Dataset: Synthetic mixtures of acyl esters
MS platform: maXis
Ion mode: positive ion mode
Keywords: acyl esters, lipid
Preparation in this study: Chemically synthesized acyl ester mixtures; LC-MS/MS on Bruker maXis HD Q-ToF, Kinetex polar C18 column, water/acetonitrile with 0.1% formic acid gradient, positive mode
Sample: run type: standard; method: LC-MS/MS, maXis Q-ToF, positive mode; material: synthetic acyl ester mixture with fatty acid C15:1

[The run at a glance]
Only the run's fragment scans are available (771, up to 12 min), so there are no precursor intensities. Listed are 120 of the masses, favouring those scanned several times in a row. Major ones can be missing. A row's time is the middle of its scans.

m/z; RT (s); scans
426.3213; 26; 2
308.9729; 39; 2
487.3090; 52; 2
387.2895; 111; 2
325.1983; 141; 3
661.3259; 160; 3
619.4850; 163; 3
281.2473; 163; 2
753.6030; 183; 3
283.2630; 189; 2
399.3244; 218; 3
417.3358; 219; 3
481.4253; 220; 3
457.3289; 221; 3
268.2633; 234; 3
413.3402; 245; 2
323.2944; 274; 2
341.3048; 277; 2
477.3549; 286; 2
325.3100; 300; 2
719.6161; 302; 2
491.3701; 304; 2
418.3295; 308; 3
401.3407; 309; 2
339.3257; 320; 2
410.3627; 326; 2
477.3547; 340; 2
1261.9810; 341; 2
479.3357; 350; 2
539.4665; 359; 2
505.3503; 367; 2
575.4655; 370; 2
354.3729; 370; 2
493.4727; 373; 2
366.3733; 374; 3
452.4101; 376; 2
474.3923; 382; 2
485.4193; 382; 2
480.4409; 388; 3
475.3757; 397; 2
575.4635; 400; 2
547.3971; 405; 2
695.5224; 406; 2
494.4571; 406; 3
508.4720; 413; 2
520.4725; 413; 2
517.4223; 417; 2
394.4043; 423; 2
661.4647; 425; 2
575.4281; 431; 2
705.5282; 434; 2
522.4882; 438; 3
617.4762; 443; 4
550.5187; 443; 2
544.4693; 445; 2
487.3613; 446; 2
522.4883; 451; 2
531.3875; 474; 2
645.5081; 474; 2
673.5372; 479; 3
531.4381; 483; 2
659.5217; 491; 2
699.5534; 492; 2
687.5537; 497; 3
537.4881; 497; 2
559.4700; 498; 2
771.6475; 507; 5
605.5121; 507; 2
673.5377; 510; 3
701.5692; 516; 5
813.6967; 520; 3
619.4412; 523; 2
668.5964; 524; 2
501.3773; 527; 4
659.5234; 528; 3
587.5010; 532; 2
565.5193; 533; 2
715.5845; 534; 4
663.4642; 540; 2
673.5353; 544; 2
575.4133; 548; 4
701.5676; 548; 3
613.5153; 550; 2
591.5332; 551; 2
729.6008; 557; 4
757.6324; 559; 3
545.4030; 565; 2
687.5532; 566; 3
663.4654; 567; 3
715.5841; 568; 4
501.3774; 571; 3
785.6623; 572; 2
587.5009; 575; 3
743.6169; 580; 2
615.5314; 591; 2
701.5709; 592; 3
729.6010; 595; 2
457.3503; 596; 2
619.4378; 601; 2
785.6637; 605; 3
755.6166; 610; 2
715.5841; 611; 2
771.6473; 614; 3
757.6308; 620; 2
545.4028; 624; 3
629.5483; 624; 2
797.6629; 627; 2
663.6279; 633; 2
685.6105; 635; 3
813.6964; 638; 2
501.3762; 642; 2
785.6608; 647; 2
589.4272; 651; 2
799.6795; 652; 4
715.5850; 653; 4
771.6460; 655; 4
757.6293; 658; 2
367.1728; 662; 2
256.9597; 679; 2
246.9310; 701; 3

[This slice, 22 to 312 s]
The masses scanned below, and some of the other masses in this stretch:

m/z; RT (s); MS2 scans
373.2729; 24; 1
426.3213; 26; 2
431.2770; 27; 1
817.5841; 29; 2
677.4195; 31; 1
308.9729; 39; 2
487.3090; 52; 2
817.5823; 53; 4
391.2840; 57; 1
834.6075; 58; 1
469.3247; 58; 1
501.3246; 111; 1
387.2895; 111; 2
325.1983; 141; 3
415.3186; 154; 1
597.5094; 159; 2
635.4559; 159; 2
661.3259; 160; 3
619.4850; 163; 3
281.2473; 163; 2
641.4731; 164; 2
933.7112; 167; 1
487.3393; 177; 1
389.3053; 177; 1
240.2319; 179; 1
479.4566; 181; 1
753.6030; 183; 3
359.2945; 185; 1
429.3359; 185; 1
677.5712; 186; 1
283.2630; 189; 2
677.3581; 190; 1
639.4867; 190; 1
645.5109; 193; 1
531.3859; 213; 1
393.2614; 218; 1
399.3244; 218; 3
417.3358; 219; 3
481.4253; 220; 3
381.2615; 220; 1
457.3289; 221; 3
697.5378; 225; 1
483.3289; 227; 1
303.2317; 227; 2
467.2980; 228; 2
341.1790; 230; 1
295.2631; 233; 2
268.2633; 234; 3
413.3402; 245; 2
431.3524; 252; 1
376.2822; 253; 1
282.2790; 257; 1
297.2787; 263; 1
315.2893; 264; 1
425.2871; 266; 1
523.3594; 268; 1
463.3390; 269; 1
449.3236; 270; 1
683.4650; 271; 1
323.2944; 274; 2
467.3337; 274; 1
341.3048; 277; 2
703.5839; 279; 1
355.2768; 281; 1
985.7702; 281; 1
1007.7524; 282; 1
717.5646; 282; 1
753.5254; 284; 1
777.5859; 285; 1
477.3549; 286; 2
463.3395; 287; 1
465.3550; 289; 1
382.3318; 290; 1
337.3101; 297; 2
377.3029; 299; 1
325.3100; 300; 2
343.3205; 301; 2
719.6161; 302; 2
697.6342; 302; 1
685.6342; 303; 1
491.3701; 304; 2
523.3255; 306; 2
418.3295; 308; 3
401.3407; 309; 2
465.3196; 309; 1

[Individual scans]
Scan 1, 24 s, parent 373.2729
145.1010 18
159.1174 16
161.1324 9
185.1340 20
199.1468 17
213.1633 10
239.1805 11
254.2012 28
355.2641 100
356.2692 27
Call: Tentative composition C24H37O3+.

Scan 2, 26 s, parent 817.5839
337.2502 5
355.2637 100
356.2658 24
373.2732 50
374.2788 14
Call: Composition C48H81O10+; not identified further.

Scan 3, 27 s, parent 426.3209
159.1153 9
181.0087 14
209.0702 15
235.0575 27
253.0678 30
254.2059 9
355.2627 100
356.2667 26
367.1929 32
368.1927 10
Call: [M+NH4]+ of C24H40O5: cholic acid, CC(CCC(=O)O)C1CCC2C3C(O)CC4CC(O)CCC4(C)C3CC(O)C12C, or an isomer much like it. Some main peaks are unassigned, so the spectrum may be mixed.

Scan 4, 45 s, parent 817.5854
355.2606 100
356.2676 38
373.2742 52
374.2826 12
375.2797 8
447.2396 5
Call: Neutral formula C24H40O5 ([2M+H]+); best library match cholic acid, SMILES CC(CCC(=O)O)C1CCC2C3C(O)CC4CC(O)CCC4(C)C3CC(O)C12C. The isomer Cygnocholic acid (CC(CCC(=O)O)C1CC(O)C2C3C(O)CC4CC(O)CCC4(C)C3CCC12C) fits about as well.
Annotated peaks: 355.2606: C24H35O2+

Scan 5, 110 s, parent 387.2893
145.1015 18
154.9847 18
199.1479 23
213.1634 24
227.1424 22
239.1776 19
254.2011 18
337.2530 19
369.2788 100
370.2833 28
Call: Composition C25H39O3+; not identified further.
Annotated peaks: 145.1015: C11H13+; 199.1479: C15H19+ (C10H20O3 lost); 213.1634: C16H21+ (C9H18O3 lost); 227.1424: C16H19O+ (C9H20O2 lost); 239.1776: C18H23+ (C7H16O3 lost); 254.2011: C19H26+•

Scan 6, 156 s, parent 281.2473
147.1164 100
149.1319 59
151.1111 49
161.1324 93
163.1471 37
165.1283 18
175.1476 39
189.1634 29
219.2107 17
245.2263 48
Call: Likely formula C18H32O2 ([M+H]+, ion C18H33O2+).
Annotated peaks: 147.1164: C11H15+; 149.1319: C11H17+ (C7H16O2 lost); 151.1111: C10H15O+ (C8H18O lost); 163.1471: C12H19+ (C6H14O2 lost); 219.2107: C16H27+ (C2H6O2 lost); 245.2263: C18H29+ (2 H2O lost)

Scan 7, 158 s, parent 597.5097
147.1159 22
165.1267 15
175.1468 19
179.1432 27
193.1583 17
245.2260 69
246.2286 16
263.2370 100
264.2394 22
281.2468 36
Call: Composition C36H69O6+; not identified further. Class: Fatty Acyls.
Annotated peaks: 147.1159: C11H15+; 165.1267: C11H17O+; 175.1468: C13H19+; 179.1432: C12H19O+; 193.1583: C13H21O+; 245.2260: C18H29+; 281.2468: C18H33O2+

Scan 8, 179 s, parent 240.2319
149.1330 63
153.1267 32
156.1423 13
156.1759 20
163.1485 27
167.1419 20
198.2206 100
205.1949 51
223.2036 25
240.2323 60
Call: Tentative composition C15H30NO+.
Annotated peaks: 153.1267: C10H17O+ (C5H13N lost); 167.1419: C11H19O+ (C4H11N lost); 198.2206: C13H28N+ (C2H2O lost); 205.1949: C15H25+ (H2O + NH3 lost); 240.2323: precursor

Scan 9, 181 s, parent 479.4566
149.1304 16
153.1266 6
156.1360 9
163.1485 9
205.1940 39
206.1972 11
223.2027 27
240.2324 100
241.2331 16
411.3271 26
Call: Tentative composition C30H59N2O2+.

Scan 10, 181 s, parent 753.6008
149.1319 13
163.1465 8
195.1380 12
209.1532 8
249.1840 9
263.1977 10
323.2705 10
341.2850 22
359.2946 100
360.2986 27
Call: Composition C48H81O6+; not identified further.

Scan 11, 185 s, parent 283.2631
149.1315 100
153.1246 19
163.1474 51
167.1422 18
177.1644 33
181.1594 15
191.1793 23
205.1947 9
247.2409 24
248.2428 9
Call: Likely formula C18H34O2 ([M+H]+, ion C18H35O2+). Class: Fatty Acyls.
Annotated peaks: 149.1315: C11H17+; 167.1422: C11H19O+ (C7H16O lost); 205.1947: C15H25+; 247.2409: C18H31+ (2 H2O lost)

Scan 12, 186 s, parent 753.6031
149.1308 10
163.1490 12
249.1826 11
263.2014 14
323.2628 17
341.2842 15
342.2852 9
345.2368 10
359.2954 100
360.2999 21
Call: Composition C48H81O6+; not identified further.

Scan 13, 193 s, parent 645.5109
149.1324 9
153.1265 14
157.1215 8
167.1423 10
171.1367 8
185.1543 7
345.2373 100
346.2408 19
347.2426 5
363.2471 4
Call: Fragments with one fitting formula: 167.1423 C11H19O+, 157.1215 C9H17O2+, 153.1265 C10H17O+, 149.1324 C11H17+. No confident formula. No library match.

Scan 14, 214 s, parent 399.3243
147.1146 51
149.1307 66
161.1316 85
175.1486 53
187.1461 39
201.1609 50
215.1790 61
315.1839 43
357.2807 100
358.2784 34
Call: Tentative composition C27H43O2+. A better scan would help confirm this.

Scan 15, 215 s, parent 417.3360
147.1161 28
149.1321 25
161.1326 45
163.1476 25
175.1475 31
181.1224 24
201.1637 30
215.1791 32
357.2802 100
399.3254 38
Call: Composition C27H45O3+; not identified further. Class: Steroids and steroid derivatives.
Annotated peaks: 147.1161: C11H15+; 149.1321: C11H17+; 161.1326: C12H17+; 163.1476: C12H19+; 175.1475: C13H19+; 181.1224: C11H17O2+; 201.1637: C15H21+; 215.1791: C16H23+; 399.3254: C27H43O2+ (H2O lost)
Candidates for C27H46O4 [M+H-H2O]+, with the chance of each: CC(C)OC(=O)CCC(C)C1CCC2C3CC(O)C4CC(O)CCC4(C)C3CCC12C (in silico): 12%; CC(C)OC(=O)CCC(C)C1CCC2C3C(O)CC4CC(O)CCC4(C)C3CCC12C: 12%; CC(C)OC1CC2CC(O)CCC2(C)C2CCC3(C)C(C(C)CCC(=O)O)CCC3C12: 6%; not listed: 70%

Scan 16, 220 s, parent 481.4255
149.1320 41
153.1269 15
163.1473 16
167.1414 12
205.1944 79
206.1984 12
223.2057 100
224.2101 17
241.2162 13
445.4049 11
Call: Composition C30H57O4+; not identified further.
Annotated peaks: 149.1320: C11H17+; 153.1269: C10H17O+; 163.1473: C12H19+; 167.1414: C11H19O+; 205.1944: C15H25+; 223.2057: C15H27O+; 241.2162: C15H29O2+

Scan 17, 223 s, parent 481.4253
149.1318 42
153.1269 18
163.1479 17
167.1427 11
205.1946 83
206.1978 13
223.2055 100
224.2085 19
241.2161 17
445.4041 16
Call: Composition C30H57O4+; not identified further. Class: Fatty Acyls.
Annotated peaks: 149.1318: C11H17+; 153.1269: C10H17O+; 163.1479: C12H19+; 167.1427: C11H19O+; 205.1946: C15H25+; 223.2055: C15H27O+; 241.2161: C15H29O2+

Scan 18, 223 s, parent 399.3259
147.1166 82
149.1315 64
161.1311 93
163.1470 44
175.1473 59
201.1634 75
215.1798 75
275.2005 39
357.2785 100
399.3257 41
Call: Tentative composition C27H43O2+. Class: Steroids and steroid derivatives.
Annotated peaks: 147.1166: C11H15+; 149.1315: C11H17+; 161.1311: C12H17+; 163.1470: C12H19+; 175.1473: C13H19+; 201.1634: C15H21+ (C12H22O2 lost); 357.2785: C24H37O2+ (C3H6 lost); 399.3257: precursor
Candidates for C27H46O4 [M+H-2H2O]+, with the chance of each: CC(C)OC(=O)CCC(C)C1CCC2C3C(O)CC4CC(O)CCC4(C)C3CCC12C: 8%; CC(C)OC(=O)CCC(C)C1CCC2C3CC(O)C4CC(O)CCC4(C)C3CCC12C (in silico): 6%; CC(C)OC1CC2CC(O)CCC2(C)C2CCC3(C)C(C(C)CCC(=O)O)CCC3C12: 5%; CC(C)OC1CCC2(C)C(C1)CC(O)C1C2CCC2(C)C(C(C)CCC(=O)O)CCC12: 4%; not listed: 77%

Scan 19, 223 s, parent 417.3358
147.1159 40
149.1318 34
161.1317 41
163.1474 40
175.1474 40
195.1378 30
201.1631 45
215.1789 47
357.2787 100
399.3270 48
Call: Composition C27H45O3+; not identified further. Class: Steroids and steroid derivatives.
Annotated peaks: 147.1159: C11H15+; 149.1318: C11H17+; 161.1317: C12H17+; 163.1474: C12H19+; 175.1474: C13H19+; 195.1378: C12H19O2+; 201.1631: C15H21+; 215.1789: C16H23+
Candidates for C27H46O4 [M+H-H2O]+, with the chance of each: CC(C)OC(=O)CCC(C)C1CCC2C3CC(O)C4CC(O)CCC4(C)C3CCC12C (in silico): 12%; CC(C)OC(=O)CCC(C)C1CCC2C3C(O)CC4CC(O)CCC4(C)C3CCC12C: 12%; CC(C)OC1CC2CC(O)CCC2(C)C2CCC3(C)C(C(C)CCC(=O)O)CCC3C12: 6%; not listed: 70%

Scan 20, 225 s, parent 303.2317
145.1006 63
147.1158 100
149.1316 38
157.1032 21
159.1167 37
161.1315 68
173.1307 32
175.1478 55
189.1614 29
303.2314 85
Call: Composition C20H31O2+; not identified further.
Annotated peaks: 145.1006: C11H13+ (C9H18O2 lost); 147.1158: C11H15+ (C9H16O2 lost); 149.1316: C11H17+ (C9H14O2 lost); 159.1167: C12H15+ (C8H16O2 lost); 161.1315: C12H17+ (C8H14O2 lost); 175.1478: C13H19+ (C7H12O2 lost); 303.2314: precursor

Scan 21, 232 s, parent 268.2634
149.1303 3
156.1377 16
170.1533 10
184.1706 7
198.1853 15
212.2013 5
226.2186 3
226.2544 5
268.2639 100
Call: Likely formula C17H33NO ([M+H]+, ion C17H34NO+).
Annotated peaks: 156.1377: C9H18NO+ (C8H16 lost); 170.1533: C10H20NO+ (C7H14 lost); 198.1853: C12H24NO+ (C5H10 lost); 268.2639: precursor

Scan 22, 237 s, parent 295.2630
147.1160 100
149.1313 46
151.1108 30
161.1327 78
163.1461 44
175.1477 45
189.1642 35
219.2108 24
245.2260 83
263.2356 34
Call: Likely formula C19H34O2 ([M+H]+, ion C19H35O2+). Class: Fatty Acyls.
Annotated peaks: 147.1160: C11H15+; 149.1313: C11H17+ (C8H18O2 lost); 151.1108: C10H15O+ (C9H20O lost); 161.1327: C12H17+; 219.2108: C16H27+ (C3H8O2 lost); 245.2260: C18H29+; 263.2356: C18H31O+ (CH4O lost)

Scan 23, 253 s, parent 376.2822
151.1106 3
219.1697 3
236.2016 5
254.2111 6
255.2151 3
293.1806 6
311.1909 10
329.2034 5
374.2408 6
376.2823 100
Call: Composition C21H39NNaO3+; not identified further. This ion alone may not settle the call.

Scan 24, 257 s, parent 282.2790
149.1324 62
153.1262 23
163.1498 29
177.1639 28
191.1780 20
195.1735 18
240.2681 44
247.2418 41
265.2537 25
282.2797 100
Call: Mass differences fit H2O + NH3 to 247.2418, C2H2O to 240.2681. Ranked ion formulas (unconfirmed): C18H36NO+, score 0.90. If right, neutral C18H35NO, [M+H]+. If C18H36NO+: assigned ions: 247.2418 C18H31+, 240.2681 C16H34N+, 195.1735 C13H23O+, 153.1262 C10H17O+, 149.1324 C11H17+. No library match.

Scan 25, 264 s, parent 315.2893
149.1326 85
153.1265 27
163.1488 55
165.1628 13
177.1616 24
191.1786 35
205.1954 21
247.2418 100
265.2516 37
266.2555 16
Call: Likely formula C19H38O3 ([M+H]+, ion C19H39O3+). Class: Fatty Acyls.
Annotated peaks: 149.1326: C11H17+; 153.1265: C10H17O+; 165.1628: C12H21+; 247.2418: C18H31+; 265.2516: C18H33O+

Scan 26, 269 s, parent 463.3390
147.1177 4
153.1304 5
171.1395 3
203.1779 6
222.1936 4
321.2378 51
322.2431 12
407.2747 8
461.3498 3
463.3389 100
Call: Tentative composition C26H48NaO5+. A better scan would help confirm this.
Annotated peaks: 203.1779: C15H23+; 321.2378: C18H34NaO3+ (C8H14O2 lost); 407.2747: C22H40NaO5+ (C4H8 lost); 463.3389: precursor

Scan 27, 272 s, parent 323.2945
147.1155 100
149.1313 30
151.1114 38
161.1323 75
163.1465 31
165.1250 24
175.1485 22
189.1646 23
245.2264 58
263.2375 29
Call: Composition C21H39O2+; not identified further. This ion alone may not settle the call.
Annotated peaks: 147.1155: C11H15+; 149.1313: C11H17+ (C10H22O2 lost); 151.1114: C10H15O+ (C11H24O lost); 161.1323: C12H17+; 163.1465: C12H19+ (C9H20O2 lost); 245.2264: C18H29+

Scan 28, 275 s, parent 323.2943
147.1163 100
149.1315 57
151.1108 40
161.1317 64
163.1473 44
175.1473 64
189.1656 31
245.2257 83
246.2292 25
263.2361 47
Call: A weak lead: FA 18:2 ester of isopropanol, C21H38O2, [M+H]+.
Annotated peaks: 147.1163: C11H15+; 149.1315: C11H17+ (C10H22O2 lost); 151.1108: C10H15O+ (C11H24O lost); 161.1317: C12H17+; 163.1473: C12H19+ (C9H20O2 lost); 175.1473: C13H19+; 245.2257: C18H29+; 263.2361: C18H31O+ (C3H8O lost)

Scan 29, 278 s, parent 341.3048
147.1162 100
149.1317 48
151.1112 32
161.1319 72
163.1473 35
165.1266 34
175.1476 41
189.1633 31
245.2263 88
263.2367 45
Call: Likely formula C21H40O3 ([M+H]+, ion C21H41O3+).
Annotated peaks: 147.1162: C11H15+; 149.1317: C11H17+; 151.1112: C10H15O+; 161.1319: C12H17+; 163.1473: C12H19+; 165.1266: C11H17O+; 175.1476: C13H19+; 245.2263: C18H29+; 263.2367: C18H31O+
Candidates for C21H40O3 [M+H]+, with the chance of each: 12-propan-2-yloxyoctadec-9-enoic acid, CCCCCCC(CC=CCCCCCCCC(=O)O)OC(C)C: 10%; not listed: 90%

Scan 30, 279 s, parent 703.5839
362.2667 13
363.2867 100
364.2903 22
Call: Elutes with scan 29, and together they fit one molecule, C21H40O3, as [M+H]+ there and [2M+Na]+ here. So this ion is probably C42H80NaO6+.
Annotated peaks: 363.2867: C21H40NaO3+

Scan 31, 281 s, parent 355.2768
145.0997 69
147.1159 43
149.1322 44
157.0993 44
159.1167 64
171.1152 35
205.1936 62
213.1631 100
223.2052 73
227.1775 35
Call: Fragments with one fitting formula: 149.1322 C11H17+, 147.1159 C11H15+. No confident formula. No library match.

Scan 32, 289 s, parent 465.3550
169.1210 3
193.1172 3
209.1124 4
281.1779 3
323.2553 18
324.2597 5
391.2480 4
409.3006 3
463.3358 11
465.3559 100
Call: Tentative composition C26H50NaO5+. This ion alone may not settle the call.

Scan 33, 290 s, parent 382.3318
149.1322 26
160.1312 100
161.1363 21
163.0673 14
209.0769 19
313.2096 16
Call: Composition C23H44NO3+; not identified further. Some main peaks are unassigned, so the spectrum may be mixed.

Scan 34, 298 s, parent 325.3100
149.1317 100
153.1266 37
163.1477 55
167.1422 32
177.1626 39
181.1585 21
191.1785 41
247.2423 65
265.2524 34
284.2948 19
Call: Likely formula C21H40O2 ([M+H]+, ion C21H41O2+). Class: Fatty Acyls.
Annotated peaks: 149.1317: C11H17+; 153.1266: C10H17O+ (C11H24O lost); 163.1477: C12H19+; 167.1422: C11H19O+ (C10H22O lost); 177.1626: C13H21+; 181.1585: C12H21O+ (C9H20O lost); 265.2524: C18H33O+ (C3H8O lost)

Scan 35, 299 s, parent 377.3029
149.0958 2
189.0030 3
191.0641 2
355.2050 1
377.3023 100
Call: Composition C22H42NaO3+; not identified further. This ion alone may not settle the call.

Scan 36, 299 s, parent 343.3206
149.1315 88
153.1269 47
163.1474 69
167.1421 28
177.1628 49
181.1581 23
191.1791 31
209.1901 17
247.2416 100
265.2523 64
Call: Likely formula C21H42O3 ([M+H]+, ion C21H43O3+). Class: Fatty Acyls.
Annotated peaks: 149.1315: C11H17+; 153.1269: C10H17O+; 163.1474: C12H19+; 167.1421: C11H19O+; 177.1628: C13H21+; 181.1581: C12H21O+; 247.2416: C18H31+; 265.2523: C18H33O+

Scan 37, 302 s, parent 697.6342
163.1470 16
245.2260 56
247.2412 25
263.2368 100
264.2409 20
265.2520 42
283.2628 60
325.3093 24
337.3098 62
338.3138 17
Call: Fragments with one fitting formula: 163.1470 C12H19+. No confident formula. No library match.

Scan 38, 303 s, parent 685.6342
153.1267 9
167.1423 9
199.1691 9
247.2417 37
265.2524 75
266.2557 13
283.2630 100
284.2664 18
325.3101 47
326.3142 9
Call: Comes out with scan 36, and together they fit one molecule, C21H42O3, as [M+H]+ there and [2M+H]+ here. So this ion is probably C42H85O6+.

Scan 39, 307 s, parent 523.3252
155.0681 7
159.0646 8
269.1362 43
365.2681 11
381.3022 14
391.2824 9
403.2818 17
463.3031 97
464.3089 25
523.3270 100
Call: Mass differences fit C2H4O2 to 463.3031. Fragments with one fitting formula: 159.0646 C7H11O4+. No confident formula. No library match.

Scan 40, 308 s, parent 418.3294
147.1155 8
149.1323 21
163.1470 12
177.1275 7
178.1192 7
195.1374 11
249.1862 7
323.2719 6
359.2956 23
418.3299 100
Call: Tentative composition C24H45NNaO3+. This ion alone may not settle the call.
Annotated peaks: 147.1155: C11H15+; 149.1323: C11H17+; 163.1470: C12H19+; 177.1275: C12H17O+; 178.1192: C9H17NNaO+; 195.1374: C12H19O2+; 323.2719: C24H35+; 418.3299: precursor

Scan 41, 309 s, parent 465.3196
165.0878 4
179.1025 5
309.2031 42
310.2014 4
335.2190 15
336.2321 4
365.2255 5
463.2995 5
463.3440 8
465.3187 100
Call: Tentative composition C25H46NaO6+. A better scan would help confirm this.
Annotated peaks: 165.0878: C8H14NaO2+; 309.2031: C16H30NaO4+ (C9H16O2 lost); 335.2190: C18H32NaO4+ (C7H14O2 lost); 465.3187: precursor

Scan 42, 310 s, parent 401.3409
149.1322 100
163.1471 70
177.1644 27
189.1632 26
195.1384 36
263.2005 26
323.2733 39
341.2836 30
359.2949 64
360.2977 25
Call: Fragments with one fitting formula: 163.1471 C12H19+, 149.1322 C11H17+. No confident formula. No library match.

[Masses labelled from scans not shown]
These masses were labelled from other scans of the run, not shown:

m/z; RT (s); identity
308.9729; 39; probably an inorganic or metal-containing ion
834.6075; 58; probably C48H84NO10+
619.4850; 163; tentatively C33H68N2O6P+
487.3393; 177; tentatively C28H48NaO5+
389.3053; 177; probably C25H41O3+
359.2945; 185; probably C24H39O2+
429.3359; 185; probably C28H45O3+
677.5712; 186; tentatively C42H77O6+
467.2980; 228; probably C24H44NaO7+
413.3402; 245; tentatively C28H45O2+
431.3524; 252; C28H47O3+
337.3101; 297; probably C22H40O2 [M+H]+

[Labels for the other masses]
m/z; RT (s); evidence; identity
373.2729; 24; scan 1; tentatively C24H37O3+
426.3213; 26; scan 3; likely cholic acid or an isomer, C24H40O5 [M+NH4]+ (the spectrum may be mixed)
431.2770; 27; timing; probably [M+Na]+ of the molecule that gives 426.3213 (likely cholic acid or an isomer)
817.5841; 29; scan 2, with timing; probably [2M+H]+ of the molecule that gives 426.3213 (likely cholic acid or an isomer)
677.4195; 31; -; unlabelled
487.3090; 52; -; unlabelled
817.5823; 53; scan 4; putatively cholic acid or an isomer, C24H40O5 [2M+H]+
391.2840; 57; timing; probably [M+H-H2O]+ of the molecule that gives 817.5823 (putatively cholic acid or an isomer)
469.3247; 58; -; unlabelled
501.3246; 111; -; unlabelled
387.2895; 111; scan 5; C25H39O3+
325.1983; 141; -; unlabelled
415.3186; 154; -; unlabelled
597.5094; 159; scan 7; C36H69O6+
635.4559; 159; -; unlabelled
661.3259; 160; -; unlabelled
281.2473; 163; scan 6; probably C18H32O2 [M+H]+
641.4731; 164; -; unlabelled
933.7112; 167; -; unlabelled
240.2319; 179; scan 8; tentatively C15H30NO+
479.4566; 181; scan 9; tentatively C30H59N2O2+
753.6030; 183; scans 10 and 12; probably C48H81O6+
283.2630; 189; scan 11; probably C18H34O2 [M+H]+
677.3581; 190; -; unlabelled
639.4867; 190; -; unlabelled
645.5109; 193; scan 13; unlabelled
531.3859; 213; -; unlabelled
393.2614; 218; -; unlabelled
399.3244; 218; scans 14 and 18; tentatively C27H43O2+
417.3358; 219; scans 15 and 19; C27H45O3+
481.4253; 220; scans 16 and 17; C30H57O4+
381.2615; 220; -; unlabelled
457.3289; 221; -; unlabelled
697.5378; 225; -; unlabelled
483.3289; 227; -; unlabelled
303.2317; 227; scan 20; C20H31O2+
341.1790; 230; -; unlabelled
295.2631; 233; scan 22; probably C19H34O2 [M+H]+
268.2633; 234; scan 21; probably C17H33NO [M+H]+
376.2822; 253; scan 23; probably C21H39NNaO3+
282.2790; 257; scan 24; unlabelled
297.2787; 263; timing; probably [M+H-H2O]+ of the molecule that gives 315.2893 (C19H38O3)
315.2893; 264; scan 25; probably C19H38O3 [M+H]+
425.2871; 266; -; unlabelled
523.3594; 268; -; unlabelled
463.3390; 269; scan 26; tentatively C26H48NaO5+
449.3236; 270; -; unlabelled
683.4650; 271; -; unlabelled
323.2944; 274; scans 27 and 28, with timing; tentatively FA 18:2 ester of isopropanol, C21H38O2 [M+H]+, though it may just be [M+H-H2O]+ of the molecule that gives 341.3048 (C21H40O3)
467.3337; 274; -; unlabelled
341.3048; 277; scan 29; probably C21H40O3 [M+H]+
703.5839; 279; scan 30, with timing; probably [2M+Na]+ of the molecule that gives 341.3048 (C21H40O3)
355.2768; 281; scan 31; unlabelled
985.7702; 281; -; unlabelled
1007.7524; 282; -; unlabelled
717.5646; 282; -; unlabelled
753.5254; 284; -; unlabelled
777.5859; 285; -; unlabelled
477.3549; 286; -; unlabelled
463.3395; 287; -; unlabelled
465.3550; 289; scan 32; tentatively C26H50NaO5+
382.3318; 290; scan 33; probably C23H44NO3+ (the spectrum may be mixed)
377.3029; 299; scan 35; probably C22H42NaO3+
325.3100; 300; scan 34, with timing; probably [M+H-H2O]+ of the molecule that gives 343.3205 (C21H42O3)
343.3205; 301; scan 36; probably C21H42O3 [M+H]+
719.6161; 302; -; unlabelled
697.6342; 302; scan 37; unlabelled
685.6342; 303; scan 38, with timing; probably [2M+H]+ of the molecule that gives 343.3205 (C21H42O3)
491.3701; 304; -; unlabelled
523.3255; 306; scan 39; unlabelled
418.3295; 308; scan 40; tentatively C24H45NNaO3+
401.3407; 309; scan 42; unlabelled
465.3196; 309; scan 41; tentatively C25H46NaO6+

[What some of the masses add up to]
- At 26 s, 3 masses probably come from one molecule, likely cholic acid or an isomer (C24H40O5): 426.3213 [M+NH4]+, 431.2770 [M+Na]+ and 817.5841 [2M+H]+.
- At 53 s, 2 masses probably come from one molecule, putatively cholic acid or an isomer (C24H40O5): 817.5823 [2M+H]+ and 391.2840 [M+H-H2O]+.
- At 264 s, 2 masses probably come from one molecule, C19H38O3: 315.2893 [M+H]+ and 297.2787 [M+H-H2O]+.
- At 277 s, 2 masses probably come from one molecule, C21H40O3: 341.3048 [M+H]+ and 703.5839 [2M+Na]+.
- At 301 s, 3 masses probably come from one molecule, C21H42O3: 343.3205 [M+H]+, 325.3100 [M+H-H2O]+ and 685.6342 [2M+H]+.